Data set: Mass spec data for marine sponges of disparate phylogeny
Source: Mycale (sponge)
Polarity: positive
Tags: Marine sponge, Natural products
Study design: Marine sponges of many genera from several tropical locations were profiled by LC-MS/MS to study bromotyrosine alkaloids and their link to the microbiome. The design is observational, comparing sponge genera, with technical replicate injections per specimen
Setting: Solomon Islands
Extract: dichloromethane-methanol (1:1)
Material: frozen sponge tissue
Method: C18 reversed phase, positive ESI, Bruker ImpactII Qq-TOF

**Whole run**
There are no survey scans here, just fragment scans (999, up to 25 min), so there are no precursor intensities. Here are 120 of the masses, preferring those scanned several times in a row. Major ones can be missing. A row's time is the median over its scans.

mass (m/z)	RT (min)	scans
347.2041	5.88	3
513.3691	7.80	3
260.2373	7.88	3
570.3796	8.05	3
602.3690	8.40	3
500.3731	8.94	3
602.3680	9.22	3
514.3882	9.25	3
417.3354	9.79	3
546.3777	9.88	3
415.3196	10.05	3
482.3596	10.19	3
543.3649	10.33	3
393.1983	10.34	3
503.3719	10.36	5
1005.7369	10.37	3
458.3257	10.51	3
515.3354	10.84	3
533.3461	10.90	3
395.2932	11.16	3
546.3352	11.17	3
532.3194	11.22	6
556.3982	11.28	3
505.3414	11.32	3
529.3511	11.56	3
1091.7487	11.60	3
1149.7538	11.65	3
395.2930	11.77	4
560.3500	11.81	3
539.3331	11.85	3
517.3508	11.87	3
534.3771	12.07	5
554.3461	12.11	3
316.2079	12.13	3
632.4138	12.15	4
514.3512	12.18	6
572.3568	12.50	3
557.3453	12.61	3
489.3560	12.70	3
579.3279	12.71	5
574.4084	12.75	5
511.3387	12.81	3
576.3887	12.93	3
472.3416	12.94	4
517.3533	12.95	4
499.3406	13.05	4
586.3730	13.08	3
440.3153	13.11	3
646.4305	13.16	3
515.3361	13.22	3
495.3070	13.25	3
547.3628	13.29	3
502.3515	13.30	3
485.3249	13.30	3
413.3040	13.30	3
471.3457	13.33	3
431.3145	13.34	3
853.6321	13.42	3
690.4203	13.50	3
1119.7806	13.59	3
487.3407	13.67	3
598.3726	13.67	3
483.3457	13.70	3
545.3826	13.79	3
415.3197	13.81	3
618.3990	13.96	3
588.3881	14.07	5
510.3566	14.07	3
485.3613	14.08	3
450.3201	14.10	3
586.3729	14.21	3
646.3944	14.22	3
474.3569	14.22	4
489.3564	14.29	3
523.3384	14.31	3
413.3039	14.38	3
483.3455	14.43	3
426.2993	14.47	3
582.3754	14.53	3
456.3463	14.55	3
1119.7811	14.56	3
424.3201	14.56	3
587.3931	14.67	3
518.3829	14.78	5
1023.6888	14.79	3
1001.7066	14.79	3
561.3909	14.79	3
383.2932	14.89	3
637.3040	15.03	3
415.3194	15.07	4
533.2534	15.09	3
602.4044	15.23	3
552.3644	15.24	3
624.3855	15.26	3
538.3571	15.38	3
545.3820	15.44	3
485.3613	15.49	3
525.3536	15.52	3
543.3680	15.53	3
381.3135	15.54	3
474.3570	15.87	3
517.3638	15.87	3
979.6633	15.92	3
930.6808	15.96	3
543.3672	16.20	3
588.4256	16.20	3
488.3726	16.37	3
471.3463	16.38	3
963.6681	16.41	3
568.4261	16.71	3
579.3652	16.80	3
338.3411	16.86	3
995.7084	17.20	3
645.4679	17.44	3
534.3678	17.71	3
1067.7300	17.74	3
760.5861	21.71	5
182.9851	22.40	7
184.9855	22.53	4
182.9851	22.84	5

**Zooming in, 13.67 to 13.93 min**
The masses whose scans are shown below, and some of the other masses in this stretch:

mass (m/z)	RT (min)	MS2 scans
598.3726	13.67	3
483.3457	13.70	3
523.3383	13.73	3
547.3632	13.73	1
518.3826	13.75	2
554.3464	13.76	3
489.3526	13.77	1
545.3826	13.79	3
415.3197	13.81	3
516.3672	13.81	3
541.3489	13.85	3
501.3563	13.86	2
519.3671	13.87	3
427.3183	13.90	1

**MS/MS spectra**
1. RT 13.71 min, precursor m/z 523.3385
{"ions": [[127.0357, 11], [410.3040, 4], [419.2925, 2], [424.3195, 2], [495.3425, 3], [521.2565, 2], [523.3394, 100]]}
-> C31H48NaO5+; most likely C31H48O5 as [M+Na]+. No structure assigned. Another ion of the same compound would help confirm this. Confidence 0.92.

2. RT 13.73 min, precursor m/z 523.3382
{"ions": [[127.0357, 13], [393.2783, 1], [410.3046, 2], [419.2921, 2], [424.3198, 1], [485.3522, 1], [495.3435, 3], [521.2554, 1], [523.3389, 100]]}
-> C31H48NaO5+; most likely C31H48O5 as [M+Na]+. No structure assigned. Another ion of the same compound would help confirm this. Confidence 0.92.

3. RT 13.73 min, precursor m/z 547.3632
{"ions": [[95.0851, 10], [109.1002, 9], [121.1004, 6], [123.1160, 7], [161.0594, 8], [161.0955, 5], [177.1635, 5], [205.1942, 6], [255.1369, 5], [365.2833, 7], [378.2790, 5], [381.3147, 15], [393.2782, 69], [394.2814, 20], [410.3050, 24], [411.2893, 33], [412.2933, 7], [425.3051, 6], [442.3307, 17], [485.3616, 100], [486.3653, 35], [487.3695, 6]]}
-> Best ion formula, uncertain: C32H51O7+. Confidence 0.71.

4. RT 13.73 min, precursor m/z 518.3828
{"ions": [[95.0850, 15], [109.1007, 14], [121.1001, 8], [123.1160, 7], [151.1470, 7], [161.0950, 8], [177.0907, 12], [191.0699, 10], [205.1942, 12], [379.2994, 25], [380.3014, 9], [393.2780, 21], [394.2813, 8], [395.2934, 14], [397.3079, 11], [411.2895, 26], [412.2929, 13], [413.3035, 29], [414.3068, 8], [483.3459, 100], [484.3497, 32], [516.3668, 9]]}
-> Elutes with scan 1, and together they fit one molecule, C31H48O5, as [M+Na]+ there and [M+NH4]+ here. The ion is then C31H52NO5+.

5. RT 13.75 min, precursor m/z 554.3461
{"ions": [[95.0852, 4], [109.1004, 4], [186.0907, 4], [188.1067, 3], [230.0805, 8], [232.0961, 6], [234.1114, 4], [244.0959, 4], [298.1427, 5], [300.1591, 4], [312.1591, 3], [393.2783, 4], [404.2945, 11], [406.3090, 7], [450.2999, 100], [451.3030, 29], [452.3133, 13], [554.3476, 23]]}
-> Candidate ion formulas, none certain: C26H53NO9P+ 0.25; C33H48NO6+ 0.20.

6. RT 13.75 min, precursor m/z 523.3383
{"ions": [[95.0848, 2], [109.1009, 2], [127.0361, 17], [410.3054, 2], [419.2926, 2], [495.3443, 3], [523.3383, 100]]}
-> C31H48NaO5+; most likely C31H48O5 as [M+Na]+. No structure assigned. Another ion of the same compound would help confirm this. Confidence 0.92.

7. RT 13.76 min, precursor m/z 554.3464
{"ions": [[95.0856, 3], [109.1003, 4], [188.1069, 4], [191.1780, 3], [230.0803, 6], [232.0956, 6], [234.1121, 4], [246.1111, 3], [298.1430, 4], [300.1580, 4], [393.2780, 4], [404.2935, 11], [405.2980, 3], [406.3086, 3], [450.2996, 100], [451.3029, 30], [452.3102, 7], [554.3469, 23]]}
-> Candidate ion formulas, none certain: C33H48NO6+ 0.31; C26H53NO9P+ 0.25.

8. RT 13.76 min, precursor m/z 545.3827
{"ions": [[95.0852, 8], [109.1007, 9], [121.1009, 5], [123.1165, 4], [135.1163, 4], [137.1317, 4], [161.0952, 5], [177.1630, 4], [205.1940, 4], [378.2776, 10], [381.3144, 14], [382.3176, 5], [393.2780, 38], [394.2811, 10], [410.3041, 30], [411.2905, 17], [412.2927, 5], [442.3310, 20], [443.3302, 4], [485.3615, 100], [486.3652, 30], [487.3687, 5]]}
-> C33H53O6+; most likely C33H52O6 as [M+H]+. No structure assigned. Confidence 0.84.

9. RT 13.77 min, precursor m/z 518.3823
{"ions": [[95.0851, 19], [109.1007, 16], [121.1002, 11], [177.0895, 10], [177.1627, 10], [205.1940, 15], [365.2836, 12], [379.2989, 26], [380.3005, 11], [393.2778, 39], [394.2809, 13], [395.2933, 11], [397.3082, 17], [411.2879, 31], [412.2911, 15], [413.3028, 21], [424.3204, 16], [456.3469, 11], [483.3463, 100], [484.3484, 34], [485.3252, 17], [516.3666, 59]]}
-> Appears at about the same time as scan 1, and together they fit one molecule, C31H48O5, as [M+Na]+ there and [M+NH4]+ here. So this ion is probably C31H52NO5+.

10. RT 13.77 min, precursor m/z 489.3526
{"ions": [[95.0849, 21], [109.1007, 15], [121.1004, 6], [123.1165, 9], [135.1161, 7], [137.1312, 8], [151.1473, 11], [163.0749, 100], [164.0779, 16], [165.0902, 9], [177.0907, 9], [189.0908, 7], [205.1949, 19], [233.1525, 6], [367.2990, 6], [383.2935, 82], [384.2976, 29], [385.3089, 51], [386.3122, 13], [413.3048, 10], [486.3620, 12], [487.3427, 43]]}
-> Low-mass fragments fit 109.1007 C8H13+, 95.0849 C7H11+.

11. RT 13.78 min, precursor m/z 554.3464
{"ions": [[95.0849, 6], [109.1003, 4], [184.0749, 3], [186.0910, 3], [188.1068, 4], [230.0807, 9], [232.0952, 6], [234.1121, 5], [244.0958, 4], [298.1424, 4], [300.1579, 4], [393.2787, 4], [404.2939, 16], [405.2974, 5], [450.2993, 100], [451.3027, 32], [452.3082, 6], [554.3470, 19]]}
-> Candidate ion formulas, none certain: C33H48NO6+ 0.30; C26H53NO9P+ 0.24. Low-mass fragments fit 95.0849 C7H11+.

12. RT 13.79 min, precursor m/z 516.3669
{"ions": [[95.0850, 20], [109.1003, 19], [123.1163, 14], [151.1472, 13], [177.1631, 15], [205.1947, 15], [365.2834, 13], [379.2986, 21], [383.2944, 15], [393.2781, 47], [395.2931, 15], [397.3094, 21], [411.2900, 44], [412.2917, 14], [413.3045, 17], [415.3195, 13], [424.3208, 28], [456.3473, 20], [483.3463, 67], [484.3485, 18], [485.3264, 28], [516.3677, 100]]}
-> Losses from the precursor: CH5N to 485.3264, C2H4O2 to 456.3473. Low-mass fragments fit 95.0850 C7H11+.

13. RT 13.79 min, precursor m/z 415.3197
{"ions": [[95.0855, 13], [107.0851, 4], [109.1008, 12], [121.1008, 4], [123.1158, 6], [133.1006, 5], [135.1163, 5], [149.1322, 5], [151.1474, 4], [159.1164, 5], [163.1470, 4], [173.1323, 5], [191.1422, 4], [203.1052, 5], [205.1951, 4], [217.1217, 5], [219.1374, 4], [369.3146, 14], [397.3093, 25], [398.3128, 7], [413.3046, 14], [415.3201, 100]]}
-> Composition C27H43O3+; not identified further. Confidence 1.00.

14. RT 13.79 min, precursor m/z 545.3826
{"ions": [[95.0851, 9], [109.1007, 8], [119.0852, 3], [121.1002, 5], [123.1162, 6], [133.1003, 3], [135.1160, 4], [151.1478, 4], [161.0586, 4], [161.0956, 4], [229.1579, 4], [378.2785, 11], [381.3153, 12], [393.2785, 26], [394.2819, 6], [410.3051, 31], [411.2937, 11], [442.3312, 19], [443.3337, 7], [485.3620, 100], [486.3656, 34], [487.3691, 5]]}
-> C33H53O6+; most likely C33H52O6 as [M+H]+. No structure assigned. Confidence 0.85.

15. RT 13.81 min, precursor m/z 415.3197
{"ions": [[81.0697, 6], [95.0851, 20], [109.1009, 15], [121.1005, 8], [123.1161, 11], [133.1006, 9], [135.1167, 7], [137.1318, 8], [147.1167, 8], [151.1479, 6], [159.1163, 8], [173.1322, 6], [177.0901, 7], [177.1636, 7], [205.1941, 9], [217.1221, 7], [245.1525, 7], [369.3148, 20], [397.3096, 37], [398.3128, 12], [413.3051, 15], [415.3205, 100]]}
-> Composition C27H43O3+; not identified further. Confidence 1.00.

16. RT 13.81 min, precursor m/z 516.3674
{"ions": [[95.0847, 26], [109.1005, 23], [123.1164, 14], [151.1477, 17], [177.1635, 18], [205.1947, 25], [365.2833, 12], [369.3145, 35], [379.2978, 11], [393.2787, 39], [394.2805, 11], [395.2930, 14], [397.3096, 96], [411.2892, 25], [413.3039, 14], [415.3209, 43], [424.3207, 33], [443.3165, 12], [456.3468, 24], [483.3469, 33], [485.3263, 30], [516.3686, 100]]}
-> Candidate ion formulas, none certain: C31H50NO5+ 0.82. Losses from the precursor: CH5N to 485.3263, C2H4O2 to 456.3468. Low-mass fragments fit 109.1005 C8H13+.

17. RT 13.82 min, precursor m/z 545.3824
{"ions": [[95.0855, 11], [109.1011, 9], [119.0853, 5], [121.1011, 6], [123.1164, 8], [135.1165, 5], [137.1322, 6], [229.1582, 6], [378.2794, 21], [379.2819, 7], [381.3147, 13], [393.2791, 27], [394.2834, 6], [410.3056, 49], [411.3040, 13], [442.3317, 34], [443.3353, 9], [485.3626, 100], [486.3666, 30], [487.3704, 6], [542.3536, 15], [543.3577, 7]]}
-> C33H53O6+; most likely C33H52O6 as [M+H]+. No structure assigned.

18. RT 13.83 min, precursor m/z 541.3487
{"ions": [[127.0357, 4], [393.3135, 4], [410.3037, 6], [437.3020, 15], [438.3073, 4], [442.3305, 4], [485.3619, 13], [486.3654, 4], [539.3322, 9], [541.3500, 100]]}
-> C31H50NaO6+; most likely C31H50O6 as [M+Na]+. No structure assigned. Confidence 0.96.

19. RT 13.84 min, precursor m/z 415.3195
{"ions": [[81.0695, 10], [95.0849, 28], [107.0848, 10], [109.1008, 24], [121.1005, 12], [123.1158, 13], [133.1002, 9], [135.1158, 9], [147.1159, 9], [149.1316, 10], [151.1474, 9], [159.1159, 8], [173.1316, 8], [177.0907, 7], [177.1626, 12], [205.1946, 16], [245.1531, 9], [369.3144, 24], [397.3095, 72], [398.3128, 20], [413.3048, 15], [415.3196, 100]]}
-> Composition C27H43O3+; not identified further. Confidence 1.00.

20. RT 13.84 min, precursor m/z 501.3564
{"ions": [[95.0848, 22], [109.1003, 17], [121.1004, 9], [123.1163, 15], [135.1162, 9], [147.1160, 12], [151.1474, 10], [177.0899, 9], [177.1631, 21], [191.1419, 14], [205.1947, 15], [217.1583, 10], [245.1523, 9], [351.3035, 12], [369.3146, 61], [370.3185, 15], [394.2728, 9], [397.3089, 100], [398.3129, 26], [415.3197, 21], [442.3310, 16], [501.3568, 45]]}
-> Tentatively CCC1(C)CCCC2(C)C1CCC1(C)C2CC(OC(=O)CC(C)O)C2(C)C3=C(CCC12)C(C)OC3=O or a related isomer (C31H48O5, [M+H]+). Confidence 0.52. Likely class: Prenol lipids.
Structure candidates for C31H48O5 [M+H]+, most likely first: CCC1(C)CCCC2(C)C1CCC1(C)C2CC(OC(=O)CC(C)O)C2(C)C3=C(CCC12)C(C)OC3=O (0.28); not listed (0.72)

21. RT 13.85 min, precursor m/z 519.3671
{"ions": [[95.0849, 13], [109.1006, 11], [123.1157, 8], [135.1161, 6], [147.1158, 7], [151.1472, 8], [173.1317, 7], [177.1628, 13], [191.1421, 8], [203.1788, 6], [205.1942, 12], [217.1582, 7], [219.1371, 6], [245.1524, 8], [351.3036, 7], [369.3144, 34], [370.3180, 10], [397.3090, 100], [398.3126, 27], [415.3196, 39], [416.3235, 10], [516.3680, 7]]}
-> Elutes with scan 18, and the two masses fit one molecule, C31H50O6, as [M+Na]+ there and [M+H]+ here. That would make the ion C31H51O6+.

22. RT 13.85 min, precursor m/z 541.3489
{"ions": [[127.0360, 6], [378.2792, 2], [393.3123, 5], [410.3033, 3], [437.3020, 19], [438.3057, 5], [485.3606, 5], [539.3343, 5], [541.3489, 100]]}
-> C31H50NaO6+; most likely C31H50O6 as [M+Na]+. No structure assigned. Confidence 0.98.

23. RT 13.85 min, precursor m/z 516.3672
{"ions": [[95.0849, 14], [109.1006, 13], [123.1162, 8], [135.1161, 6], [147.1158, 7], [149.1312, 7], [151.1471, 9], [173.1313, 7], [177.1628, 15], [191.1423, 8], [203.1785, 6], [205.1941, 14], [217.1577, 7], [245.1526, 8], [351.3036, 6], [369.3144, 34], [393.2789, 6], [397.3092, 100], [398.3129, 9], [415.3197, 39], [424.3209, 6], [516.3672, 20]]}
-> Best ion formula, uncertain: C31H50NO5+. Confidence 0.60.

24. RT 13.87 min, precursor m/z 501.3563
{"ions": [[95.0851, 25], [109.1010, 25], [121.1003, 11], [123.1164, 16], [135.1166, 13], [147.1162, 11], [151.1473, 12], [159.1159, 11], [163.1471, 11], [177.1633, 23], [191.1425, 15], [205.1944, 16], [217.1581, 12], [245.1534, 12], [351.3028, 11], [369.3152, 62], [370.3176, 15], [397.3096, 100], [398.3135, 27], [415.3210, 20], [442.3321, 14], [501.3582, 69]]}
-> Tentatively CCC1(C)CCCC2(C)C1CCC1(C)C2CC(OC(=O)CC(C)O)C2(C)C3=C(CCC12)C(C)OC3=O or a related isomer (C31H48O5, [M+H]+). Confidence 0.52. Likely class: Prenol lipids.
Structure candidates for C31H48O5 [M+H]+, most likely first: CCC1(C)CCCC2(C)C1CCC1(C)C2CC(OC(=O)CC(C)O)C2(C)C3=C(CCC12)C(C)OC3=O (0.28); not listed (0.72)

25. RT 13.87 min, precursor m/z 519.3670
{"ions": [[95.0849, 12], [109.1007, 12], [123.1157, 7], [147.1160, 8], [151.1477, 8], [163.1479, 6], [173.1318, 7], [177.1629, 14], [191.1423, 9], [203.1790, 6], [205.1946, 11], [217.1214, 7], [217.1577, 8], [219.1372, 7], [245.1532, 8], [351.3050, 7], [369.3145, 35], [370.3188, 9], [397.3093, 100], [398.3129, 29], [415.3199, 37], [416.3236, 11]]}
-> Comes out with scan 18, and together they fit one molecule, C31H50O6, as [M+Na]+ there and [M+H]+ here. The ion is then C31H51O6+.

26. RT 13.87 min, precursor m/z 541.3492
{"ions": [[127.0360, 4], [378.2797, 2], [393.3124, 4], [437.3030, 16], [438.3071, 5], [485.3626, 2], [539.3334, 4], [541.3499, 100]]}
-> C31H50NaO6+; most likely C31H50O6 as [M+Na]+. No structure assigned. Confidence 0.98.

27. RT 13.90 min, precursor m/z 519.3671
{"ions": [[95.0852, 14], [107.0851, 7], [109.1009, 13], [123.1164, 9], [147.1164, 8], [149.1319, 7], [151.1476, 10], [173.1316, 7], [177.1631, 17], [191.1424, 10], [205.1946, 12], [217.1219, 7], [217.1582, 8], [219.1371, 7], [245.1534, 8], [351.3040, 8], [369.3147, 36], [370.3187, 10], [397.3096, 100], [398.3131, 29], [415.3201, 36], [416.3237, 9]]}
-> Comes out with scan 18, and the two masses fit one molecule, C31H50O6, as [M+Na]+ there and [M+H]+ here. That would make the ion C31H51O6+.

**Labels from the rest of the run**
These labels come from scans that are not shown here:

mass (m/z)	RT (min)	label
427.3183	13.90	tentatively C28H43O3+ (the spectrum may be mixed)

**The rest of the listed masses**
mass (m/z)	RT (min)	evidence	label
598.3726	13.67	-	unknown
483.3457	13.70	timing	probably [M+H-H2O]+ of the molecule that gives 518.3826 (C31H48O5)
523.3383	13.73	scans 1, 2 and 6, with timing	probably [M+Na]+ of the molecule that gives 518.3826 (C31H48O5)
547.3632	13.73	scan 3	tentatively C32H51O7+
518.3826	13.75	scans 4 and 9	probably C31H48O5 [M+NH4]+
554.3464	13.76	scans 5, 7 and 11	unknown
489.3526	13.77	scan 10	unknown
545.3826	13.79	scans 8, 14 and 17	probably C33H52O6 [M+H]+
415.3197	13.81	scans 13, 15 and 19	C27H43O3+
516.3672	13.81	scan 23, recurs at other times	tentatively C31H50NO5+ (perhaps background, or a peak's tail)
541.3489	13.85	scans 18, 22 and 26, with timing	probably [M+Na]+ of the molecule that gives 519.3671 (C31H50O6)
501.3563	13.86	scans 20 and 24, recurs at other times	tentatively CCC1(C)CCCC2(C)C1CCC1(C)C2CC(OC(=O)CC(C)O)C2(C)C3=C(CCC12)C(C)OC3=O or an isomer, C31H48O5 [M+H]+ (perhaps background, or a peak's tail)
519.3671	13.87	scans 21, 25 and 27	probably C31H50O6 [M+H]+

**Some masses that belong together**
- At 13.75 min, 3 masses probably come from one molecule, C31H48O5: 518.3826 [M+NH4]+, 523.3383 [M+Na]+ and 483.3457 [M+H-H2O]+.
- At 13.87 min, 2 masses probably come from one molecule, C31H50O6: 519.3671 [M+H]+ and 541.3489 [M+Na]+.